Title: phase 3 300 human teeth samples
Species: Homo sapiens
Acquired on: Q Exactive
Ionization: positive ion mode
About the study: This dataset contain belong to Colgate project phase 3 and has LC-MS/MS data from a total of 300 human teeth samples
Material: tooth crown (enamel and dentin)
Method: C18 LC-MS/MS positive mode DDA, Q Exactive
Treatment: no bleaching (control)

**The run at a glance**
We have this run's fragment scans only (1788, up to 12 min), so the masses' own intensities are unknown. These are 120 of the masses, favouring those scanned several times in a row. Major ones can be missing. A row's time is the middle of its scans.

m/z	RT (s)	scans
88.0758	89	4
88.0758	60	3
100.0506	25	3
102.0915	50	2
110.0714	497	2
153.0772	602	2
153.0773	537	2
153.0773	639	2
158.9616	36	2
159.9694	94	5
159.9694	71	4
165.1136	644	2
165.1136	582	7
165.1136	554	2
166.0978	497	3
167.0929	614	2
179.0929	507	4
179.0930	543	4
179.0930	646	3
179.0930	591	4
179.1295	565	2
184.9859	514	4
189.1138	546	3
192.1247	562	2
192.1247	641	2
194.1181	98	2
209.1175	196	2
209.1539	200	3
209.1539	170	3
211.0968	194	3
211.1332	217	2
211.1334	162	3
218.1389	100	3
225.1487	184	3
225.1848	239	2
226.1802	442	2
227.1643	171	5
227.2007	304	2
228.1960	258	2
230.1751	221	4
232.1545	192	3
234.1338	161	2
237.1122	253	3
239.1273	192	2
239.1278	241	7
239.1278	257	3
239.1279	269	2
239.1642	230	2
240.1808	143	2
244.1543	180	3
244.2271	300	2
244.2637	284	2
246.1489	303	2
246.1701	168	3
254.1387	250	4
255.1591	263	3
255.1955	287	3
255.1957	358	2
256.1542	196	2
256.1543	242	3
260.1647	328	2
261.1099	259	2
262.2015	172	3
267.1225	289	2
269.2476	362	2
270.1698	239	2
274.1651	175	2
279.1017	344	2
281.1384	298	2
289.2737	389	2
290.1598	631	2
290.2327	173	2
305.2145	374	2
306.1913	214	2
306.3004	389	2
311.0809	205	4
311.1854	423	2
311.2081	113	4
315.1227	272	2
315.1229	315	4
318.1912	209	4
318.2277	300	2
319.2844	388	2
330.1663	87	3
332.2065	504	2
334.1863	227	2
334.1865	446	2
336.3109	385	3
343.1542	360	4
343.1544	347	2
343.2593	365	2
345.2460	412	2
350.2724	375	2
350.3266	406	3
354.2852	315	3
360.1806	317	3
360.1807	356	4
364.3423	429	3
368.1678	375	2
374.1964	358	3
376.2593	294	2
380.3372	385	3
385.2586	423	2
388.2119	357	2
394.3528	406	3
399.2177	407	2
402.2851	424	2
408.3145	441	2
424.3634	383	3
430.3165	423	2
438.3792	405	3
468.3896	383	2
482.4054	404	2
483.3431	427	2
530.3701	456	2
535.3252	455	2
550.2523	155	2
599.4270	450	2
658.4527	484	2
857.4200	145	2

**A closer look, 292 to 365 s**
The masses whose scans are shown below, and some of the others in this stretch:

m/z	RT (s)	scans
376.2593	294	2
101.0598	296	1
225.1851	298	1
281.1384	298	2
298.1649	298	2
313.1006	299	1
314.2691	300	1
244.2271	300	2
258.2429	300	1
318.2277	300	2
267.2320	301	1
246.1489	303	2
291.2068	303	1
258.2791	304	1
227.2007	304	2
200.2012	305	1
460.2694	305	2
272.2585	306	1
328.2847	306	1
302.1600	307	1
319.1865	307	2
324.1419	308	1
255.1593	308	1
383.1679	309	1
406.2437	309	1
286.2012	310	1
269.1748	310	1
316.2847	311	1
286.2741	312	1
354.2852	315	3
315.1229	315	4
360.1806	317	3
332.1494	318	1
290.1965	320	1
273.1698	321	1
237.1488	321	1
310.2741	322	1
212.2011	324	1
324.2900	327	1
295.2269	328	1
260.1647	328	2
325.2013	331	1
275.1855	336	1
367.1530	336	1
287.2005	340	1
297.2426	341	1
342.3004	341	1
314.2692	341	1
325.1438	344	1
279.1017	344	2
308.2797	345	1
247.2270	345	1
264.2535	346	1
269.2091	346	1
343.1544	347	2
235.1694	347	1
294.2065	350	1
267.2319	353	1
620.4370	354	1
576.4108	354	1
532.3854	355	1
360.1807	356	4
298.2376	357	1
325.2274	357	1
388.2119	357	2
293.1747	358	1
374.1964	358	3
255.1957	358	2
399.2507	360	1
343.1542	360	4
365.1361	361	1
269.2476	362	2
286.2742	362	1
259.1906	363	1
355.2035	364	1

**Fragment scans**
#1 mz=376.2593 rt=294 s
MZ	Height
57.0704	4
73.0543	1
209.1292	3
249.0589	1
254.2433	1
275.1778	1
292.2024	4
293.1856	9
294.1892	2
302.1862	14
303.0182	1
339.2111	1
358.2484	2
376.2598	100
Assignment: Likely CC(C)(C)C(=O)Nc1cc(NC(=O)C(C)(C)C)cc(NC(=O)C(C)(C)C)c1 (C21H33N3O3, [M+H]+). Estimated probability 0.75.
Possible structures for C21H33N3O3 [M+H]+ (probability): CC(C)(C)C(=O)Nc1cc(NC(=O)C(C)(C)C)cc(NC(=O)C(C)(C)C)c1, p=0.75; something else, p=0.25
Peaks: m/z 376.2598 precursor; m/z 358.2484 C21H32N3O2+ (H2O lost); m/z 302.1862 C17H24N3O2+ (C4H10O lost); m/z 293.1856 C16H25N2O3+ (C5H9N lost); m/z 292.2024 C16H26N3O2+ (piece *Nc1cc(NC(=O)C(C)(C)C)cc(NC(=O)C(C)(C)C)c1); m/z 209.1292 C11H17N2O2+; m/z 57.0704 C4H9+ (piece *C(C)(C)C)

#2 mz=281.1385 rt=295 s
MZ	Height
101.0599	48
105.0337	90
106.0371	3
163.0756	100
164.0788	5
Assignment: Likely formula C15H20O5 ([M+H]+, ion C15H21O5+). Estimated probability 0.97. Class: Benzene and substituted derivatives.
Peaks: m/z 163.0756 C10H11O2+; m/z 105.0337 C7H5O+; m/z 101.0599 C5H9O2+

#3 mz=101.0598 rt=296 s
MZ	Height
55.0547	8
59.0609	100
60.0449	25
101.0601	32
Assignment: Composition C5H9O2+; not identified further. Some main peaks are unassigned, so the spectrum may be mixed.

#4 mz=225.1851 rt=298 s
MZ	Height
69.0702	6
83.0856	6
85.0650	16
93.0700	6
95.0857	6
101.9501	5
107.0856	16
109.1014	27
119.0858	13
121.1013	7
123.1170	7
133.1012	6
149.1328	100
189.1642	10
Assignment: Likely formula C14H24O2 ([M+H]+, ion C14H25O2+). Estimated probability 0.90.
Peaks: m/z 189.1642 C14H21+ (2 H2O lost); m/z 149.1328 C11H17+ (C3H8O2 lost); m/z 123.1170 C9H15+; m/z 121.1013 C9H13+; m/z 119.0858 C9H11+; m/z 109.1014 C8H13+; m/z 107.0856 C8H11+; m/z 95.0857 C7H11+; m/z 93.0700 C7H9+; m/z 85.0650 C5H9O+; m/z 83.0856 C6H11+; m/z 69.0702 C5H9+

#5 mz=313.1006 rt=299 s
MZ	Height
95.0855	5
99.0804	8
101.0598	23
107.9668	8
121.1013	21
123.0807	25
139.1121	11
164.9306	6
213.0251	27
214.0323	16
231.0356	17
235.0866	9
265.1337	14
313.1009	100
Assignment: Tentative formulas, best first: C17H17N2O2S+, score 0.72; C11H18N2NaO7+, score 0.19. If right, neutral C17H16N2O2S, [M+H]+. Under C17H17N2O2S+: fragment formulas: 265.1337 C17H17N2O+, 235.0866 C15H11N2O+, 214.0323 C12H8NOS+, 123.0807 C8H11O+, 121.1013 C9H13+, 101.0598 C5H9O2+, 99.0804 C6H11O+, 95.0855 C7H11+.

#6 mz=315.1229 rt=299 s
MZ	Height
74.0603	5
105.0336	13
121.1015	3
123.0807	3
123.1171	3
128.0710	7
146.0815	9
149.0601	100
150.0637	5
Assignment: Likely Diethylene glycol dibenzoate, O=C(OCCOCCOC(=O)c1ccccc1)c1ccccc1 (C18H18O5, [M+H]+). Estimated probability 0.81.
Possible structures for C18H18O5 [M+H]+ (probability): Diethylene glycol dibenzoate, O=C(OCCOCCOC(=O)c1ccccc1)c1ccccc1, p=0.81; something else, p=0.19
Peaks: m/z 149.0601 C9H9O2+ (piece *CCOC(=O)c1ccccc1); m/z 105.0336 C7H5O+ benzoyl

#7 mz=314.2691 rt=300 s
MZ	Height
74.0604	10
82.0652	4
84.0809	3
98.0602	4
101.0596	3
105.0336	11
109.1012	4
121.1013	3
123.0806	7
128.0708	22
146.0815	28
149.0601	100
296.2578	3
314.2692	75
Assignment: Composition C18H36NO3+; not identified further.

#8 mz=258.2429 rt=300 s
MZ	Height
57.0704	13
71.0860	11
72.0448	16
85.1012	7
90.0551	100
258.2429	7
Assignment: Likely formula C15H31NO2 ([M+H]+, ion C15H32NO2+). Estimated probability 0.97.
Peaks: m/z 258.2429 precursor; m/z 90.0551 C3H8NO2+; m/z 85.1012 C6H13+; m/z 72.0448 C3H6NO+; m/z 71.0860 C5H11+; m/z 57.0704 C4H9+

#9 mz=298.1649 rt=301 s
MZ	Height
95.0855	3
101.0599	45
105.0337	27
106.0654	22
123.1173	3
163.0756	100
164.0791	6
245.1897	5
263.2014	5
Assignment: Appears at about the same time as scan 2, and together they fit one molecule, C15H20O5, as [M+H]+ there and [M+NH4]+ here. That would make the ion C15H24NO5+.
Peaks: m/z 163.0756 C10H11O2+; m/z 105.0337 C7H5O+; m/z 101.0599 C5H9O2+

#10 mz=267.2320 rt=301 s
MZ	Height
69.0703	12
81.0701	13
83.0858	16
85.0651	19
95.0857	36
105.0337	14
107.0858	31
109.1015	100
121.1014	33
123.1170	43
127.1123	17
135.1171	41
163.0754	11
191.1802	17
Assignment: Likely formula C17H30O2 ([M+H]+, ion C17H31O2+). Estimated probability 0.79.
Peaks: m/z 191.1802 C14H23+ (C3H8O2 lost); m/z 135.1171 C10H15+; m/z 127.1123 C8H15O+; m/z 123.1170 C9H15+; m/z 121.1014 C9H13+; m/z 109.1015 C8H13+; m/z 107.0858 C8H11+; m/z 95.0857 C7H11+; m/z 85.0651 C5H9O+; m/z 83.0858 C6H11+; m/z 81.0701 C6H9+; m/z 69.0703 C5H9+

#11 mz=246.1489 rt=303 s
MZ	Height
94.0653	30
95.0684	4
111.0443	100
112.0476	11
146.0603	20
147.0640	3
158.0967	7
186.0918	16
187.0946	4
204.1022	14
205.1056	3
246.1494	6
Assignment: Likely formula C15H19NO2 ([M+H]+, ion C15H20NO2+). Estimated probability 0.81.
Peaks: m/z 246.1494 precursor; m/z 204.1022 C12H14NO2+ (C3H6 lost); m/z 186.0918 C12H12NO+ (C3H8O lost); m/z 158.0967 C11H12N+ (C4H8O2 lost); m/z 146.0603 C9H8NO+; m/z 111.0443 C6H7O2+; m/z 94.0653 C6H8N+

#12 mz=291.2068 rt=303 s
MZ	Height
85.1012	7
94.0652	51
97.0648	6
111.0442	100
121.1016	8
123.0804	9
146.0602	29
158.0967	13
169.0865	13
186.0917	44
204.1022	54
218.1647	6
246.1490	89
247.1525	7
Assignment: Neutral losses: C2H7N to 246.1490. By mass alone: 158.0967 C11H12N+, 121.1016 C9H13+, 94.0652 C6H8N+, 85.1012 C6H13+. Tentative formulas, best first: C17H27N2O2+, score 0.30.

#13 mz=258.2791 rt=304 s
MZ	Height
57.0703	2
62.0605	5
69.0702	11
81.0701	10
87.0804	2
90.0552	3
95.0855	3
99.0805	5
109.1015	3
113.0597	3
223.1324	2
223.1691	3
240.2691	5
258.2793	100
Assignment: Composition C16H36NO+; not identified further. Estimated probability 0.98.
Peaks: m/z 258.2793 precursor; m/z 240.2691 C16H34N+ (H2O lost); m/z 109.1015 C8H13+; m/z 99.0805 C6H11O+; m/z 95.0855 C7H11+; m/z 87.0804 C5H11O+; m/z 81.0701 C6H9+; m/z 69.0702 C5H9+; m/z 62.0605 C2H8NO+; m/z 57.0703 C4H9+

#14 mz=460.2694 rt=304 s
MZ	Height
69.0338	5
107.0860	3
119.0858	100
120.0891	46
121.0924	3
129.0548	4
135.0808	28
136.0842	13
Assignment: By mass alone: 135.0808 C9H11O+, 119.0858 C9H11+. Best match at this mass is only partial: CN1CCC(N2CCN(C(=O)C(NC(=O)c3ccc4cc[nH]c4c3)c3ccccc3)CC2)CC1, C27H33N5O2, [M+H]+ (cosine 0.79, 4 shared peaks).

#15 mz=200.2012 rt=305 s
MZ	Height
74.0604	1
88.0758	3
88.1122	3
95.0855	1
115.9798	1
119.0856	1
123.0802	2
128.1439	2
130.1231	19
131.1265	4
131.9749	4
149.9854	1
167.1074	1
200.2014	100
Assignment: Likely formula C12H25NO ([M+H]+, ion C12H26NO+). This scan alone may not settle the call. Estimated probability 0.84.
Possible structures for C12H25NO [M+H]+ (probability): amylamine-C7:0, CCCCCCC(=O)NCCCCC, p=0.16; 4-methyl-N-pentylhexanamide, CCCCCNC(=O)CCC(C)CC, p=0.03; something else, p=0.81
Peaks: m/z 200.2014 precursor; m/z 130.1231 C7H16NO+ (C5H10 lost); m/z 128.1439 C8H18N+ (C4H8O lost); m/z 95.0855 C7H11+; m/z 88.1122 C5H14N+; m/z 88.0758 C4H10NO+; m/z 74.0604 C3H8NO+

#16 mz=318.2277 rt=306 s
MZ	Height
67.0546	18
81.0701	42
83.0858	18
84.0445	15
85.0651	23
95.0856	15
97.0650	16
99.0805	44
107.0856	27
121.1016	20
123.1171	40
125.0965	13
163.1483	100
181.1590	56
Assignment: Likely formula C16H28O5 ([M+NH4]+, ion C16H32NO5+). Estimated probability 0.88.
Peaks: m/z 181.1590 C12H21O+; m/z 163.1483 C12H19+; m/z 125.0965 C8H13O+; m/z 123.1171 C9H15+; m/z 121.1016 C9H13+; m/z 107.0856 C8H11+; m/z 99.0805 C6H11O+; m/z 97.0650 C6H9O+; m/z 95.0856 C7H11+; m/z 85.0651 C5H9O+; m/z 83.0858 C6H11+; m/z 81.0701 C6H9+; m/z 67.0546 C5H7+

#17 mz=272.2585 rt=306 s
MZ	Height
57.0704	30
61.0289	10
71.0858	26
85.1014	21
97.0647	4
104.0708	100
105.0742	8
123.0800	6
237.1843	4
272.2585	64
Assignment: Likely 2-(Dodecyldimethylammonio)acetate, CCCCCCCCCCCC[N+](C)(C)CC(=O)[O-] or a close isomer (C16H33NO2, [M+H]+). Estimated probability 0.77. Class: Carboxylic acids and derivatives.
Peaks: m/z 272.2585 precursor; m/z 123.0800 C8H11O+; m/z 104.0708 C4H10NO2+; m/z 85.1014 C6H13+; m/z 71.0858 C5H11+; m/z 61.0289 C2H5O2+; m/z 57.0704 C4H9+

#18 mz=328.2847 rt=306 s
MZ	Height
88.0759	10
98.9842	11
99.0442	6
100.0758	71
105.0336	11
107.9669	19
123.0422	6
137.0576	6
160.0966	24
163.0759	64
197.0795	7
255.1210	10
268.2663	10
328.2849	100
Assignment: Composition C19H38NO3+; not identified further. Estimated probability 0.95.
Peaks: m/z 328.2849 precursor; m/z 160.0966 C7H14NO3+; m/z 105.0336 C7H5O+; m/z 100.0758 C5H10NO+; m/z 99.0442 C5H7O2+; m/z 88.0759 C4H10NO+

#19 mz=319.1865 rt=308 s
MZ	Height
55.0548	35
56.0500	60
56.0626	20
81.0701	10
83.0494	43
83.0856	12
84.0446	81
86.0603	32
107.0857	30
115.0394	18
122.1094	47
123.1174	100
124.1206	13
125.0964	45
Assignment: Likely formula C14H23NO6 ([M+NH4]+, ion C14H27N2O6+). Estimated probability 0.90. Class: Fatty Acyls. This ion alone may not settle the call.
Peaks: m/z 125.0964 C8H13O+; m/z 123.1174 C9H15+; m/z 115.0394 C5H7O3+; m/z 107.0857 C8H11+; m/z 86.0603 C4H8NO+; m/z 84.0446 C4H6NO+; m/z 83.0856 C6H11+; m/z 83.0494 C5H7O+; m/z 81.0701 C6H9+; m/z 56.0500 C3H6N+; m/z 55.0548 C4H7+

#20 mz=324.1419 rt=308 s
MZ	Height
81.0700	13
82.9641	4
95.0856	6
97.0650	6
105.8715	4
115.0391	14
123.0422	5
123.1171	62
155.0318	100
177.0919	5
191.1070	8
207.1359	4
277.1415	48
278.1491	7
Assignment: Appears at about the same time as scan 19, and the two masses fit one molecule, C14H23NO6, as [M+NH4]+ there and [M+Na]+ here. So this ion is probably C14H23NNaO6+.
Peaks: m/z 207.1359 C11H20NaO2+; m/z 191.1070 C12H15O2+; m/z 177.0919 C11H13O2+; m/z 155.0318 C5H8NaO4+; m/z 123.1171 C9H15+; m/z 123.0422 C5H8NaO2+; m/z 115.0391 C5H7O3+; m/z 97.0650 C6H9O+; m/z 95.0856 C7H11+; m/z 81.0700 C6H9+

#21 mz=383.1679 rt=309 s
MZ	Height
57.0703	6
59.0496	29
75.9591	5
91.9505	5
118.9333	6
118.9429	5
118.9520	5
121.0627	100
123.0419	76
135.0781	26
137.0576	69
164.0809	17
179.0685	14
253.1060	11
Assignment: Likely formula C17H28O8 ([M+Na]+, ion C17H28NaO8+). This scan alone may not settle the call. Estimated probability 0.81.
Peaks: m/z 253.1060 C11H18NaO5+; m/z 179.0685 C8H12NaO3+; m/z 137.0576 C6H10NaO2+; m/z 135.0781 C7H12NaO+; m/z 123.0419 C5H8NaO2+; m/z 121.0627 C6H10NaO+; m/z 59.0496 C3H7O+; m/z 57.0703 C4H9+

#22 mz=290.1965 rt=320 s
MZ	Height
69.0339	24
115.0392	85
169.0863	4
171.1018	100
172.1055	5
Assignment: Composition C14H28NO5+; not identified further. Estimated probability 0.99.
Peaks: m/z 171.1018 C9H15O3+; m/z 115.0392 C5H7O3+; m/z 69.0339 C4H5O+

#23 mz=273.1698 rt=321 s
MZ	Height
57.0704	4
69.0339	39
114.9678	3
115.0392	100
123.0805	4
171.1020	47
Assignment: [M+H]+ of C14H24O5; best candidate, uncertain: dibutyl oxolane-2,5-dicarboxylate, CCCCOC(=O)C1CCC(C(=O)OCCCC)O1. Estimated probability 0.55.
Possible structures for C14H24O5 [M+H]+ (probability): dibutyl oxolane-2,5-dicarboxylate, CCCCOC(=O)C1CCC(C(=O)OCCCC)O1, p=0.55; bis(2-methylpropyl) oxolane-2,5-dicarboxylate, CC(C)COC(=O)C1CCC(C(=O)OCC(C)C)O1, p=0.06; something else, p=0.39
Peaks: m/z 171.1020 C9H15O3+; m/z 115.0392 C5H7O3+; m/z 69.0339 C4H5O+

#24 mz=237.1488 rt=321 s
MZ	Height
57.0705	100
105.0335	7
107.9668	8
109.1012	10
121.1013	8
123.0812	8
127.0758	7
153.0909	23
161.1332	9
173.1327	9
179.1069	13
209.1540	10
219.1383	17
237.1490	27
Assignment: Composition C14H21O3+; not identified further. Estimated probability 1.00.
Peaks: m/z 237.1490 precursor; m/z 219.1383 C14H19O2+ (H2O lost); m/z 209.1540 C13H21O2+ (CO lost); m/z 179.1069 C11H15O2+ (C3H6O lost); m/z 173.1327 C13H17+ (CH2O2 + H2O lost); m/z 161.1332 C12H17+ (C2H4O3 lost); m/z 153.0909 C9H13O2+ (C5H8O lost); m/z 127.0758 C7H11O2+; m/z 123.0812 C8H11O+; m/z 121.1013 C9H13+; m/z 109.1012 C8H13+; m/z 105.0335 C7H5O+; m/z 57.0705 C4H9+

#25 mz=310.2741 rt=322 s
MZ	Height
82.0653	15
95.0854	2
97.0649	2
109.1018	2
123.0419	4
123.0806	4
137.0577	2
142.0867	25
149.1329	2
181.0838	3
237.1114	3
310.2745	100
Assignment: Tentative composition C19H36NO2+. Estimated probability 0.74.
Peaks: m/z 310.2745 precursor; m/z 149.1329 C11H17+; m/z 142.0867 C7H12NO2+; m/z 123.0806 C8H11O+; m/z 109.1018 C8H13+; m/z 97.0649 C6H9O+; m/z 95.0854 C7H11+; m/z 82.0653 C5H8N+

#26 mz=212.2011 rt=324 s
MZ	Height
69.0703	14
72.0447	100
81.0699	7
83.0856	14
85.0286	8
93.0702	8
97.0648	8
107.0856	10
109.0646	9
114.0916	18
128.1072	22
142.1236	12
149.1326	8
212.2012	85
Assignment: Tentatively the lipid FA 11:1 amide of dimethylamine (C13H25NO, [M+H]+). Estimated probability 0.58.
Peaks: m/z 212.2012 precursor; m/z 149.1326 C11H17+; m/z 142.1236 C8H16NO+ (C5H10 lost); m/z 128.1072 C7H14NO+ (C6H12 lost); m/z 114.0916 C6H12NO+ (C7H14 lost); m/z 109.0646 C7H9O+; m/z 107.0856 C8H11+; m/z 97.0648 C6H9O+; m/z 93.0702 C7H9+; m/z 83.0856 C6H11+; m/z 81.0699 C6H9+; m/z 72.0447 C3H6NO+; m/z 69.0703 C5H9+

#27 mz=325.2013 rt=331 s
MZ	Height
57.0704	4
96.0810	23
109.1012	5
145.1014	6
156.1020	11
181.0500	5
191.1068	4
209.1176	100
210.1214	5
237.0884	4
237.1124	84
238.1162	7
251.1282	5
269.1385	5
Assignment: Likely formula C18H28O5 ([M+H]+, ion C18H29O5+). Estimated probability 0.80.
Peaks: m/z 269.1385 C14H21O5+ (C4H8 lost); m/z 251.1282 C14H19O4+ (C4H10O lost); m/z 237.1124 C13H17O4+ (C5H12O lost); m/z 209.1176 C12H17O3+; m/z 191.1068 C12H15O2+; m/z 181.0500 C9H9O4+; m/z 145.1014 C11H13+; m/z 109.1012 C8H13+; m/z 57.0704 C4H9+

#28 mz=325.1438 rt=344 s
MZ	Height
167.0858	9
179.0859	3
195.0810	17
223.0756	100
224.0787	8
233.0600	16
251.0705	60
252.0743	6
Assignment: Composition C20H21O4+; not identified further. Estimated probability 1.00.
Peaks: m/z 251.0705 C16H11O3+ (C4H10O lost); m/z 223.0756 C15H11O2+; m/z 195.0810 C14H11O+; m/z 167.0858 C13H11+

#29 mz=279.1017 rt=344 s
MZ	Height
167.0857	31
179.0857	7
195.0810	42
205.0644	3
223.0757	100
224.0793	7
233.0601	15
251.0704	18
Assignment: Likely formula C18H14O3 ([M+H]+, ion C18H15O3+). Estimated probability 0.96.
Possible structures for C18H14O3 [M+H]+ (probability): 2-ethoxy-3-phenylnaphthalene-1,4-dione, CCOC1=C(c2ccccc2)C(=O)c2ccccc2C1=O, p=0.34; 2-ethoxy-6-phenylnaphthalene-1,4-dione, CCOC1=CC(=O)c2cc(-c3ccccc3)ccc2C1=O, p=0.12; 2-(4-ethoxyphenyl)naphthalene-1,4-dione, CCOc1ccc(C2=CC(=O)c3ccccc3C2=O)cc1, p=0.05; 2-ethoxy-5-phenylnaphthalene-1,4-dione, CCOC1=CC(=O)c2c(cccc2-c2ccccc2)C1=O, p=0.03; something else, p=0.46
Peaks: m/z 251.0704 C16H11O3+ (C2H4 lost); m/z 233.0601 C16H9O2+ (C2H6O lost); m/z 223.0757 C15H11O2+ (C3H4O lost); m/z 195.0810 C14H11O+ (C4H4O2 lost); m/z 179.0857 C14H11+; m/z 167.0857 C13H11+

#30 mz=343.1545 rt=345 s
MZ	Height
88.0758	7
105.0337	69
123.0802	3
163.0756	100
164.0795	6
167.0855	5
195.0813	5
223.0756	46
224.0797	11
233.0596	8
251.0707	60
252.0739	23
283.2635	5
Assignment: Likely Di(propylene glycol) dibenzoate, CC(COCC(C)OC(=O)c1ccccc1)OC(=O)c1ccccc1 or a close isomer (C20H22O5, [M+H]+). Estimated probability 0.73.
Possible structures for C20H22O5 [M+H]+ (probability): Di(propylene glycol) dibenzoate, CC(COCC(C)OC(=O)c1ccccc1)OC(=O)c1ccccc1, p=0.43; 2-(2-benzoyloxypropoxy)propyl benzoate, CC(COC(=O)c1ccccc1)OCC(C)OC(=O)c1ccccc1, p=0.20; 3-(3-benzoyloxypropoxy)propyl benzoate, O=C(OCCCOCCCOC(=O)c1ccccc1)c1ccccc1, p=0.07; something else, p=0.30
Peaks: m/z 223.0756 C15H11O2+; m/z 195.0813 C14H11O+; m/z 167.0855 C13H11+; m/z 163.0756 C10H11O2+; m/z 105.0337 C7H5O+

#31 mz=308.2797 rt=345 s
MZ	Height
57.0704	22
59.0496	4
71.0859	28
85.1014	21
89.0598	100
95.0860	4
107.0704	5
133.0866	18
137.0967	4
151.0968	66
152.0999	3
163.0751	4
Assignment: Likely formula C16H34O4 ([M+NH4]+, ion C16H38NO4+). Estimated probability 0.95. Class: Organooxygen compounds.
Possible structures for C16H34O4 [M+NH4]+ (probability): 2-[2-(2-decoxyethoxy)ethoxy]ethanol, CCCCCCCCCCOCCOCCOCCO, p=0.49; 2-[2-[2-(8-methylnonoxy)ethoxy]ethoxy]ethanol, CC(C)CCCCCCCOCCOCCOCCO, p=0.14; 2-[2-[2-(3-methylnonoxy)ethoxy]ethoxy]ethanol, CCCCCCC(C)CCOCCOCCOCCO, p=0.06; 2-[2-[2-(7-methylnonoxy)ethoxy]ethoxy]ethanol, CCC(C)CCCCCCOCCOCCOCCO, p=0.04; something else, p=0.27
Peaks: m/z 151.0968 C6H15O4+; m/z 137.0967 C9H13O+; m/z 107.0704 C4H11O3+; m/z 85.1014 C6H13+; m/z 71.0859 C5H11+; m/z 57.0704 C4H9+

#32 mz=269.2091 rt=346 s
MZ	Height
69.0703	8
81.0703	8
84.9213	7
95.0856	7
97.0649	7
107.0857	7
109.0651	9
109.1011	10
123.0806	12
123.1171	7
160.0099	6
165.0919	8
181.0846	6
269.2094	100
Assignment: Composition C14H30NaO3+; not identified further. This ion alone may not settle the call.

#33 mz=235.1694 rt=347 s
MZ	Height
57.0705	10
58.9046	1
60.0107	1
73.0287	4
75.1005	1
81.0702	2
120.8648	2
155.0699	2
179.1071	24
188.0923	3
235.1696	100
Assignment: Likely 3,5-Ditert-butyl-4-hydroxybenzaldehyde, CC(C)(C)c1cc(C=O)cc(C(C)(C)C)c1O (C15H22O2, [M+H]+). Estimated probability 0.84.
Possible structures for C15H22O2 [M+H]+ (probability): 3,5-Ditert-butyl-4-hydroxybenzaldehyde, CC(C)(C)c1cc(C=O)cc(C(C)(C)C)c1O, p=0.84; 3,5-Di-tert-butylsalicylaldehyde, CC(C)(C)c1cc(C=O)c(O)c(C(C)(C)C)c1, p=0.06; something else, p=0.10
Peaks: m/z 235.1696 precursor; m/z 179.1071 C11H15O2+ (piece *c1cc(C=O)cc(C(C)(C)C)c1O); m/z 81.0702 C6H9+; m/z 73.0287 C3H5O2+; m/z 57.0705 C4H9+ (piece *C(C)(C)C)

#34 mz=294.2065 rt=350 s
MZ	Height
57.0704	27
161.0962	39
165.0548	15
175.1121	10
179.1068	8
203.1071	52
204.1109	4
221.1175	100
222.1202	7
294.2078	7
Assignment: Composition C17H28NO3+; not identified further. Estimated probability 1.00. Class: Benzene and substituted derivatives.
Peaks: m/z 294.2078 precursor; m/z 221.1175 C13H17O3+ (C4H11N lost); m/z 179.1068 C11H15O2+; m/z 175.1121 C12H15O+; m/z 165.0548 C9H9O3+; m/z 161.0962 C11H13O+; m/z 57.0704 C4H9+

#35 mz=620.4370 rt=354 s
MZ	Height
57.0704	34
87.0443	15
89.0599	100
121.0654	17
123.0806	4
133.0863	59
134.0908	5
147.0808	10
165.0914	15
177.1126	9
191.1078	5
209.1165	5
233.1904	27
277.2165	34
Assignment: Level 3: related to the [M+NH4]+ ion of Nonoxynol-9, CCCCCCCCCc1ccc(OCCOCCOCCOCCOCCOCCOCCOCCOCCO)cc1, with -CH2 (-14.0157 Da). So [M+NH4]+ of C32H58O10. Reads as one CH2 fewer (demethylated form or lower homolog). The link is tentative.
Peaks: m/z 277.2165 C18H29O2+; m/z 233.1904 C16H25O+; m/z 209.1165 C12H17O3+; m/z 191.1078 C12H15O2+; m/z 177.1126 C8H17O4+; m/z 165.0914 C10H13O2+; m/z 147.0808 C10H11O+; m/z 133.0863 C6H13O3+; m/z 121.0654 C8H9O+; m/z 89.0599 C4H9O2+; m/z 87.0443 C4H7O2+; m/z 57.0704 C4H9+

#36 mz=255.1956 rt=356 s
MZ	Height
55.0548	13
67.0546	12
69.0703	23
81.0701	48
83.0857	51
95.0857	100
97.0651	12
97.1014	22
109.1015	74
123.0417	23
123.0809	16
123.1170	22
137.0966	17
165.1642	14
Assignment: Likely formula C15H26O3 ([M+H]+, ion C15H27O3+). Estimated probability 0.91.
Possible structures for C15H26O3 [M+H]+ (probability): 10-(oxiran-2-yl)decyl prop-2-enoate, C=CC(=O)OCCCCCCCCCCC1CO1, p=0.07; 11-oxododecyl prop-2-enoate, C=CC(=O)OCCCCCCCCCCC(C)=O, p=0.05; something else, p=0.88
Peaks: m/z 165.1642 C12H21+ (C3H6O3 lost); m/z 137.0966 C9H13O+; m/z 123.1170 C9H15+; m/z 123.0809 C8H11O+; m/z 109.1015 C8H13+; m/z 97.1014 C7H13+; m/z 97.0651 C6H9O+; m/z 95.0857 C7H11+; m/z 83.0857 C6H11+; m/z 81.0701 C6H9+; m/z 69.0703 C5H9+; m/z 67.0546 C5H7+; m/z 55.0548 C4H7+

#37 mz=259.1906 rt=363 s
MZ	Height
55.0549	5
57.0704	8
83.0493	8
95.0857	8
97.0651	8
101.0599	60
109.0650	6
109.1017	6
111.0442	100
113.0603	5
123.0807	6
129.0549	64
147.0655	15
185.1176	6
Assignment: Likely Mono(2-ethylhexyl) adipate, CCCCC(CC)COC(=O)CCCCC(=O)O or a close isomer (C14H26O4, [M+H]+). Estimated probability 0.80. Class: Fatty Acyls.
Possible structures for C14H26O4 [M+H]+ (probability): Mono(2-ethylhexyl) adipate, CCCCC(CC)COC(=O)CCCCC(=O)O, p=0.39; Diisobutyl adipate, CC(C)COC(=O)CCCCC(=O)OCC(C)C, p=0.04; something else, p=0.57
Peaks: m/z 185.1176 C10H17O3+ (C4H10O lost); m/z 147.0655 C6H11O4+; m/z 129.0549 C6H9O3+; m/z 123.0807 C8H11O+; m/z 113.0603 C6H9O2+; m/z 111.0442 C6H7O2+; m/z 109.1017 C8H13+; m/z 109.0650 C7H9O+; m/z 101.0599 C5H9O2+; m/z 97.0651 C6H9O+; m/z 95.0857 C7H11+; m/z 83.0493 C5H7O+; m/z 57.0704 C4H9+; m/z 55.0549 C4H7+

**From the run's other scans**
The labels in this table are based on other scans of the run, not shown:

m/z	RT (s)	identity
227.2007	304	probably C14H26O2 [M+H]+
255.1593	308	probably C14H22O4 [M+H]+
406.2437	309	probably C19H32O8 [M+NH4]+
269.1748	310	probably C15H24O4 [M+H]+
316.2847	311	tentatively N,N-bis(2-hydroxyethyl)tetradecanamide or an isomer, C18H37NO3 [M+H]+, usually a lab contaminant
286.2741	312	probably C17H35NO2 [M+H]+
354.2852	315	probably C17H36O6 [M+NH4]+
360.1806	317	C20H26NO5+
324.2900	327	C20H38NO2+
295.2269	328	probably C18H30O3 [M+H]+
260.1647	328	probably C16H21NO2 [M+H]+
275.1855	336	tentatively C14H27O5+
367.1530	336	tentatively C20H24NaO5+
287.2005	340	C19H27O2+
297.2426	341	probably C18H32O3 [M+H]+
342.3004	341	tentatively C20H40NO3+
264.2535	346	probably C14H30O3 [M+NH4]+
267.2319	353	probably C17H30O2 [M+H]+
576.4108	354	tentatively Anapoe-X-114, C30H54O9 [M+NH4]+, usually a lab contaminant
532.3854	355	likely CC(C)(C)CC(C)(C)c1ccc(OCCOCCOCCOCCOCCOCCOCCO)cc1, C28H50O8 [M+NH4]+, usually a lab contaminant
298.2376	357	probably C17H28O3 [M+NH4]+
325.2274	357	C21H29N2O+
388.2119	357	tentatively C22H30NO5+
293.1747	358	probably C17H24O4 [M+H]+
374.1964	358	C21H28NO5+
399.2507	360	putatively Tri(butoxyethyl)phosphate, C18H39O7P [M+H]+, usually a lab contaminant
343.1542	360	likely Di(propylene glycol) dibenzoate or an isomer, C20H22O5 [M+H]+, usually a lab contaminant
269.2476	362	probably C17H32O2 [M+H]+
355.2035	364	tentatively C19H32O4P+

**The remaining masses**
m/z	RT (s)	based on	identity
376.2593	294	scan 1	likely CC(C)(C)C(=O)Nc1cc(NC(=O)C(C)(C)C)cc(NC(=O)C(C)(C)C)c1, C21H33N3O3 [M+H]+, usually a lab contaminant
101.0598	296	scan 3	probably C5H9O2+ (the spectrum may be mixed)
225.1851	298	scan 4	probably C14H24O2 [M+H]+
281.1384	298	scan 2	probably C15H20O5 [M+H]+
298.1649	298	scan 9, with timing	probably [M+NH4]+ of the molecule that gives 281.1384 (C15H20O5)
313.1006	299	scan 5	unknown
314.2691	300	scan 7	probably C18H36NO3+
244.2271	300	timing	probably [M+NH4]+ of the molecule that gives 227.2007 (C14H26O2)
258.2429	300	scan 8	probably C15H31NO2 [M+H]+
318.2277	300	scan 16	probably C16H28O5 [M+NH4]+
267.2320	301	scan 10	probably C17H30O2 [M+H]+
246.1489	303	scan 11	probably C15H19NO2 [M+H]+
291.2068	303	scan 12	unknown
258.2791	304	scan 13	C16H36NO+
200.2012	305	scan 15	probably C12H25NO [M+H]+
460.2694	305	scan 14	unknown
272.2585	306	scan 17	likely 2-(Dodecyldimethylammonio)acetate or an isomer, C16H33NO2 [M+H]+, usually a lab contaminant
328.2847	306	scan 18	C19H38NO3+
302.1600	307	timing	probably [M+H]+ of the molecule that gives 319.1865 (C14H23NO6)
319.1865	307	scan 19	probably C14H23NO6 [M+NH4]+
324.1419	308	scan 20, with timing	probably [M+Na]+ of the molecule that gives 319.1865 (C14H23NO6)
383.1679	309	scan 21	probably C17H28O8 [M+Na]+
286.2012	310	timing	probably [M+NH4]+ of the molecule that gives 269.1748 (C15H24O4)
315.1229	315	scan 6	likely Diethylene glycol dibenzoate, C18H18O5 [M+H]+, usually a lab contaminant
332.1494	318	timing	probably [M+NH4]+ of the molecule that gives 315.1229 (likely Diethylene glycol dibenzoate), usually a lab contaminant
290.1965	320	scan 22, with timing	probably [M+NH4]+ of the molecule that gives 273.1698 (tentatively dibutyl oxolane-2,5-dicarboxylate)
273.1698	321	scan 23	tentatively dibutyl oxolane-2,5-dicarboxylate, C14H24O5 [M+H]+
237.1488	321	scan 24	C14H21O3+
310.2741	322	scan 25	tentatively C19H36NO2+
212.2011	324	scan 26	tentatively FA 11:1 amide of dimethylamine, C13H25NO [M+H]+
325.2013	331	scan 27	probably C18H28O5 [M+H]+
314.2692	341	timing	probably [M+NH4]+ of the molecule that gives 297.2426 (C18H32O3)
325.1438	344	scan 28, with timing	probably [M+H-H2O]+ of the molecule that gives 343.1544 (likely Di(propylene glycol) dibenzoate or an isomer), usually a lab contaminant
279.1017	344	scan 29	probably C18H14O3 [M+H]+
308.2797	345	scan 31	probably C16H34O4 [M+NH4]+
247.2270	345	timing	probably [M+H]+ of the molecule that gives 264.2535 (C14H30O3)
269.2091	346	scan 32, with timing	probably [M+Na]+ of the molecule that gives 264.2535 (C14H30O3)
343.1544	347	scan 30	likely Di(propylene glycol) dibenzoate or an isomer, C20H22O5 [M+H]+, usually a lab contaminant
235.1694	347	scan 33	likely 3,5-Ditert-butyl-4-hydroxybenzaldehyde, C15H22O2 [M+H]+, usually a lab contaminant
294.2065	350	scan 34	C17H28NO3+
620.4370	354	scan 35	probably C32H58O10 [M+NH4]+
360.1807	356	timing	probably [M+NH4]+ of the molecule that gives 343.1542 (likely Di(propylene glycol) dibenzoate or an isomer), usually a lab contaminant
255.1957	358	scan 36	probably C15H26O3 [M+H]+
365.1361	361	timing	probably [M+Na]+ of the molecule that gives 343.1542 (likely Di(propylene glycol) dibenzoate or an isomer), usually a lab contaminant
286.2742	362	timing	probably [M+NH4]+ of the molecule that gives 269.2476 (C17H32O2)
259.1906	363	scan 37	likely Mono(2-ethylhexyl) adipate or an isomer, C14H26O4 [M+H]+, usually a lab contaminant

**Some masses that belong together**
- At 298 s, 2 masses probably come from one molecule, C15H20O5: 281.1384 [M+H]+ and 298.1649 [M+NH4]+.
- At 304 s, 2 masses probably come from one molecule, C14H26O2: 227.2007 [M+H]+ and 244.2271 [M+NH4]+.
- At 307 s, 3 masses probably come from one molecule, C14H23NO6: 319.1865 [M+NH4]+, 302.1600 [M+H]+ and 324.1419 [M+Na]+.
- At 310 s, 2 masses probably come from one molecule, C15H24O4: 269.1748 [M+H]+ and 286.2012 [M+NH4]+.
- At 315 s, 2 masses probably come from one molecule, likely Diethylene glycol dibenzoate (C18H18O5), usually a lab contaminant: 315.1229 [M+H]+ and 332.1494 [M+NH4]+.
- At 321 s, 2 masses probably come from one molecule, tentatively dibutyl oxolane-2,5-dicarboxylate (C14H24O5): 273.1698 [M+H]+ and 290.1965 [M+NH4]+.
- At 341 s, 2 masses probably come from one molecule, C18H32O3: 297.2426 [M+H]+ and 314.2692 [M+NH4]+.
- At 346 s, 3 masses probably come from one molecule, C14H30O3: 264.2535 [M+NH4]+, 247.2270 [M+H]+ and 269.2091 [M+Na]+.
- At 347 s, 2 masses probably come from one molecule, likely Di(propylene glycol) dibenzoate or an isomer (C20H22O5), usually a lab contaminant: 343.1544 [M+H]+ and 325.1438 [M+H-H2O]+.
- At 360 s, 3 masses probably come from one molecule, likely Di(propylene glycol) dibenzoate or an isomer (C20H22O5), usually a lab contaminant: 343.1542 [M+H]+, 365.1361 [M+Na]+ and 360.1807 [M+NH4]+.
- At 362 s, 2 masses probably come from one molecule, C17H32O2: 269.2476 [M+H]+ and 286.2742 [M+NH4]+.